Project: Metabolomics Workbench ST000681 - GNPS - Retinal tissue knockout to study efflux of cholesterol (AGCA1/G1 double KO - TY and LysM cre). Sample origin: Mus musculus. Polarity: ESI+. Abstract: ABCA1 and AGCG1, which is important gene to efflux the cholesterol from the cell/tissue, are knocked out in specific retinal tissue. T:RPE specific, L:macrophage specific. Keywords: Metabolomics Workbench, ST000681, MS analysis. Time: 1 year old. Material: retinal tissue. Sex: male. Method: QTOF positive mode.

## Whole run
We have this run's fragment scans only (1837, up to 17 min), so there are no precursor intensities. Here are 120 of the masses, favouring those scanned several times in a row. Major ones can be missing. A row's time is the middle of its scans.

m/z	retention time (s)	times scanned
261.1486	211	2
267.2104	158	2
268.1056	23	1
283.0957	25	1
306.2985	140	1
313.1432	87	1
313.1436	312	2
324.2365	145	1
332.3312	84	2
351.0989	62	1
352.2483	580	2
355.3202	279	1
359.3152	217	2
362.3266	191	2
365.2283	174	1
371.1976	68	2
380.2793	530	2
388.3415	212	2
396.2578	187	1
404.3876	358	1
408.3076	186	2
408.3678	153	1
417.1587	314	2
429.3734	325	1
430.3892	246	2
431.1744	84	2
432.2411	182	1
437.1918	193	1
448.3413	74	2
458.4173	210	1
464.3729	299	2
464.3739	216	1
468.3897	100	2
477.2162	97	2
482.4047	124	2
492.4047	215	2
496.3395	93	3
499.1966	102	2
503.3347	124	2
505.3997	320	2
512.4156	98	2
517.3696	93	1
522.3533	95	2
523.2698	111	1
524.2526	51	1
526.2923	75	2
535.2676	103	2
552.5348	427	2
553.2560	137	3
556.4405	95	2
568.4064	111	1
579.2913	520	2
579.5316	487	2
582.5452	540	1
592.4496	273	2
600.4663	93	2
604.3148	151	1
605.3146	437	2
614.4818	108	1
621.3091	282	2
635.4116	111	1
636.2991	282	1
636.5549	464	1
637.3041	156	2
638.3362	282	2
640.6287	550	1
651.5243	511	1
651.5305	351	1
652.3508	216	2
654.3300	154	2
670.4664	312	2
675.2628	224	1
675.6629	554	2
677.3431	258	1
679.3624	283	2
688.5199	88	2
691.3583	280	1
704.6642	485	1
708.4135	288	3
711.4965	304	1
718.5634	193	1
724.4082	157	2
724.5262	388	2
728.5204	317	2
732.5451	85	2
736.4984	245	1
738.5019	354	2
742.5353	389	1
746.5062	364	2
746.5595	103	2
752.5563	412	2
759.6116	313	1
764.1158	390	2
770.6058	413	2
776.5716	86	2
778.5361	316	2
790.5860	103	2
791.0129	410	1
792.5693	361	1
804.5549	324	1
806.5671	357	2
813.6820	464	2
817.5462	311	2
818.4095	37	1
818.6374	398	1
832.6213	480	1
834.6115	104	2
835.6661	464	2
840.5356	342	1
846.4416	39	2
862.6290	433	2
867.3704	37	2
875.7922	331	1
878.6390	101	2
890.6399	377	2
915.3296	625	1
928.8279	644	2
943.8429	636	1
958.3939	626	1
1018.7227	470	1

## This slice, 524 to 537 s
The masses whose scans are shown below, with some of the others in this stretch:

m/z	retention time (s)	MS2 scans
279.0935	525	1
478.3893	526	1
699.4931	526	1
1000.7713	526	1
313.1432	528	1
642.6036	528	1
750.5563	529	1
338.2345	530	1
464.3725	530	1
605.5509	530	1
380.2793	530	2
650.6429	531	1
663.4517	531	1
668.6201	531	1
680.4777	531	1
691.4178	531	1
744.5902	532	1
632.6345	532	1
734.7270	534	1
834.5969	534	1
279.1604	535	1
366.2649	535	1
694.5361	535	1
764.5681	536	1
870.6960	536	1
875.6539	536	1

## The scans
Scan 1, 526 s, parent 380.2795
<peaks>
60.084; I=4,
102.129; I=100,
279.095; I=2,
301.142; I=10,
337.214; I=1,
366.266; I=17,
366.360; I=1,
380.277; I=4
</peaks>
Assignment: Tentative formulas, best first: C22H38NO4+, score 0.65. The first would be C22H37NO4 as [M+H]+. Under C22H38NO4+: assigned product ions: 366.266 C21H36NO4+, 102.129 C6H16N+.

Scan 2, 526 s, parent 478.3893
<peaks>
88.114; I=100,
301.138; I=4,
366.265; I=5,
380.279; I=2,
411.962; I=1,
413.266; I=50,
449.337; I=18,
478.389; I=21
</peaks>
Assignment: Tentative composition C29H52NO4+. A better scan would help confirm this. Much of the strong signal is not assigned to this ion.

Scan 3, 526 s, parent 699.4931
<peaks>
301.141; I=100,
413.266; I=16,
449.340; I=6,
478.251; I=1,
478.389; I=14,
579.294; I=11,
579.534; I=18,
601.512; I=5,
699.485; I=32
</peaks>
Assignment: Probably PA 34:0, C37H73O8P, as [M+Na]+. Confidence 0.70.
Peak formulas, by exact mass: 579.534 C35H72NaO4+ (loss of C2HO4P); 449.340 C24H50O5P+; 413.266 C19H42O7P+

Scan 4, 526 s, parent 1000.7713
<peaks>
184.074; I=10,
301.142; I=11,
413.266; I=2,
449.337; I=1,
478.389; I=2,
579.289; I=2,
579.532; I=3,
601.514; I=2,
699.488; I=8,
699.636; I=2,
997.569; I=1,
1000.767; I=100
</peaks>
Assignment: Probably PC 52:7, C60H106NO8P, as [M+H]+. Confidence 0.74.
Peak formulas, by exact mass: 1000.767 C60H107NO8P+ (precursor); 478.389 C29H52NO4+; 413.266 C19H42O7P+; 301.142 C11H26O7P+; 184.074 C5H15NO4P+

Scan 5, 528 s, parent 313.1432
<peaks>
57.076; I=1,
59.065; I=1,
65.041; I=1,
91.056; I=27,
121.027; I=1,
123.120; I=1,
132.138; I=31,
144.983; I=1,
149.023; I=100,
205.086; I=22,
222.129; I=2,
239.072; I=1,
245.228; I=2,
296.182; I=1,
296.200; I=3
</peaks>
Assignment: [M+H]+ of C19H20O4; probably Benzyl butyl phthalate, CCCCOC(=O)c1ccccc1C(=O)OCc1ccccc1 or a near isomer. Confidence 0.79.
Candidates for C19H20O4 [M+H]+, with the chance of each: Benzyl butyl phthalate, CCCCOC(=O)c1ccccc1C(=O)OCc1ccccc1 (44%); something else (56%)
Peak formulas, by exact mass: 205.086 C12H13O3+ (loss of C7H8O); 149.023 C8H5O3+ (loss of C11H16O); 91.056 C7H7+

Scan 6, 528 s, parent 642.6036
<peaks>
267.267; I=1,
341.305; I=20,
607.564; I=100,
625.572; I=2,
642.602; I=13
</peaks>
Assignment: Tentative composition C39H80NO5+.
Peak formulas, by exact mass: 642.602 C39H80NO5+ (precursor); 607.564 C39H75O4+ (loss of H2O + NH3); 341.305 C21H41O3+

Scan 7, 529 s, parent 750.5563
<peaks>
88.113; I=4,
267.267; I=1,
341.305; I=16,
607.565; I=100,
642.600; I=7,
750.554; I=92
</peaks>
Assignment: Tentative formulas, best first: C40H82NO7P2+, score 0.17.

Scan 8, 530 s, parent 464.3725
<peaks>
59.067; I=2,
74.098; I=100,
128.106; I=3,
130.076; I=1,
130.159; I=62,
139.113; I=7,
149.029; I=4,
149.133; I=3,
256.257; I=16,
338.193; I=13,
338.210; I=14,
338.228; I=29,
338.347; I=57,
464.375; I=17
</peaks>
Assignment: Tentative composition C28H50NO4+. A better scan would help confirm this. Much of the strong signal is not assigned to this ion.

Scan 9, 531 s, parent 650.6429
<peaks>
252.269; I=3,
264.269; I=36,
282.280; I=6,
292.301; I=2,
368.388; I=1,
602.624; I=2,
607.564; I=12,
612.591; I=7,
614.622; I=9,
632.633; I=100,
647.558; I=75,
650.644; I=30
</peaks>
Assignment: [M+H]+ of Cer 18:1;O2/24:0, C42H83NO3 (rule-based lipid annotation).
Peak formulas, by exact mass: 650.644 C42H84NO3+ (precursor); 632.633 C42H82NO2+ (loss of H2O); 614.622 C42H80NO+ (loss of 2 H2O); 282.280 C18H36NO+; 264.269 C18H34N+

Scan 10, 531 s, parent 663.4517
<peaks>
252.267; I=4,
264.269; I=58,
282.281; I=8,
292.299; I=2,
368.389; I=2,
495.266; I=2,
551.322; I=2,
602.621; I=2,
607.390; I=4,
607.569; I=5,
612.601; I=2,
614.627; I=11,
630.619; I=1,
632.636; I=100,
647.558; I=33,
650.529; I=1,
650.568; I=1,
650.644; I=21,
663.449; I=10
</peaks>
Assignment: Composition C42H64O4P+; not identified further. A better scan would help confirm this. Much of the strong signal is not assigned to this ion.

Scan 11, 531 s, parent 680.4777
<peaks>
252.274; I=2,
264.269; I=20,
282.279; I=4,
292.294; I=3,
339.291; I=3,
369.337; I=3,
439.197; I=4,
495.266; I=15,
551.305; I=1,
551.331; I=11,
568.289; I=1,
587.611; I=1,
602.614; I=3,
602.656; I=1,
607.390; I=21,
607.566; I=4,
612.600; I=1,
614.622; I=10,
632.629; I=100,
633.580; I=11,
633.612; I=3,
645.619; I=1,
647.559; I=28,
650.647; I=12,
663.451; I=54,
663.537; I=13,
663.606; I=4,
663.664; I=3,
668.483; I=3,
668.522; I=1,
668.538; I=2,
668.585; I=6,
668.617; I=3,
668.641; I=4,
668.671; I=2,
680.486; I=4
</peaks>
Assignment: Tentative composition C42H67NO4P+. Much of the strong signal is not assigned to this ion.

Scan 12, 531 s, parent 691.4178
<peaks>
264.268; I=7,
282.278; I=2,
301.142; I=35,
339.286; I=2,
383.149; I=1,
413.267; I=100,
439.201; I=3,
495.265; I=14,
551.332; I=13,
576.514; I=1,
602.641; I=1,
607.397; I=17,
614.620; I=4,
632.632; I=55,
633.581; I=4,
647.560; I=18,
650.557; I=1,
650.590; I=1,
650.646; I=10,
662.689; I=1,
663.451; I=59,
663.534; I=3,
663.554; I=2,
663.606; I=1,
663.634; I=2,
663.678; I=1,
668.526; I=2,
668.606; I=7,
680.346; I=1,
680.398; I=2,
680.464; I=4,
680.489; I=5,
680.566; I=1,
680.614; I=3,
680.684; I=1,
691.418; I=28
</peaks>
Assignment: Ion C40H60NaO8+, likely [M+Na]+ of C40H60O8; structure open. A better scan would help confirm this. Confidence 0.78.
Candidates for C40H60O8 [M+Na]+, with the chance of each: CCC(C)C(=O)c1c(O)c(CC=C(C)C)c(O)c(C(CCCCC(C)C)c2c(O)c(CC=C(C)C)c(O)c(C(O)C(C)CC)c2O)c1O (in silico) (14%); something else (86%)
Peak formulas, by exact mass: 691.418 C40H60NaO8+ (precursor); 551.332 C32H48NaO6+ (loss of C8H12O2); 301.142 C16H22NaO4+

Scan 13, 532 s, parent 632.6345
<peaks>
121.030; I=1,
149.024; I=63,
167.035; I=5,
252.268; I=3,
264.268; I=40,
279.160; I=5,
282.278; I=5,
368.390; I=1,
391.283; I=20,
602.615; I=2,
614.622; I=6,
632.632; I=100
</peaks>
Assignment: Tentative composition C42H82NO2+.

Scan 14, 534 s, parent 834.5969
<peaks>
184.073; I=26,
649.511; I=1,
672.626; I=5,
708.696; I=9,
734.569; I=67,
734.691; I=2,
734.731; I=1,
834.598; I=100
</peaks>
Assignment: Ion C48H85NO8P+, likely [M+H]+ of C48H84NO8P; structure open. Confidence 0.82.
Peak formulas, by exact mass: 834.598 C48H85NO8P+ (precursor); 184.073 C5H15NO4P+

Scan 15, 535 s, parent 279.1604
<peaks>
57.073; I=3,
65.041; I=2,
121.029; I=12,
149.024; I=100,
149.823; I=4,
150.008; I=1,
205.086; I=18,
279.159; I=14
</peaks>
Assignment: Ion C16H23O4+, likely [M+H]+ of C16H22O4; structure open. Confidence 0.84.
Candidates for C16H22O4 [M+H]+, with the chance of each: Octyl hydrogen phthalate, CCCCCCCCOC(=O)c1ccccc1C(=O)O (44%); Dibutyl phthalate, CCCCOC(=O)c1ccccc1C(=O)OCCCC (14%); Diisobutyl phthalate, CC(C)COC(=O)c1ccccc1C(=O)OCC(C)C (4%); something else (38%)
Peak formulas, by exact mass: 279.159 C16H23O4+ (precursor); 205.086 C12H13O3+ (loss of C4H10O); 149.024 C8H5O3+ (loss of C8H18O); 121.029 C7H5O2+ (loss of C9H18O2)

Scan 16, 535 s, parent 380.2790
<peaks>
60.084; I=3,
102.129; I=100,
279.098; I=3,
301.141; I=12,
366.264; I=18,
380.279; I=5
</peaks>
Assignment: Tentative formulas, best first: C22H38NO4+, score 0.63. The first would be C22H37NO4 as [M+H]+. Under C22H38NO4+: assigned ions: 366.264 C21H36NO4+, 102.129 C6H16N+.

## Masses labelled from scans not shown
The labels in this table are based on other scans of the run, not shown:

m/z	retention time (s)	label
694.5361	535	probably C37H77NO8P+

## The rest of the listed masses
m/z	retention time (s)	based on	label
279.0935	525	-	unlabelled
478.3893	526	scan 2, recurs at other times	tentatively C29H52NO4+ (the spectrum may be mixed) (perhaps background, or a peak's tail)
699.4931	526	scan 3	likely PA 34:0, C37H73O8P [M+Na]+
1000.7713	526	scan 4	likely PC 52:7, C60H106NO8P [M+H]+
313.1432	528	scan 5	likely Benzyl butyl phthalate or an isomer, C19H20O4 [M+H]+, usually a lab contaminant
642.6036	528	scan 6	tentatively C39H80NO5+
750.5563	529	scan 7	unlabelled
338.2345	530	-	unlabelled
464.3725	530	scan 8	tentatively C28H50NO4+ (the spectrum may be mixed)
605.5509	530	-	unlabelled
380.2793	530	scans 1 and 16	unlabelled
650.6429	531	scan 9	Cer 18:1;O2/24:0, C42H83NO3 [M+H]+
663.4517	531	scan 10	probably C42H64O4P+ (the spectrum may be mixed)
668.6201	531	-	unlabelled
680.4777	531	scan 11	tentatively C42H67NO4P+ (the spectrum may be mixed)
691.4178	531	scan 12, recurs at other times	probably C40H60O8 [M+Na]+ (perhaps background, or a peak's tail)
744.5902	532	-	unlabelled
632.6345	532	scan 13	tentatively C42H82NO2+
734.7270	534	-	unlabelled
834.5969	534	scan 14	probably C48H84NO8P [M+H]+
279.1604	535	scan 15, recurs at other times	probably C16H22O4 [M+H]+ (perhaps background, or a peak's tail)
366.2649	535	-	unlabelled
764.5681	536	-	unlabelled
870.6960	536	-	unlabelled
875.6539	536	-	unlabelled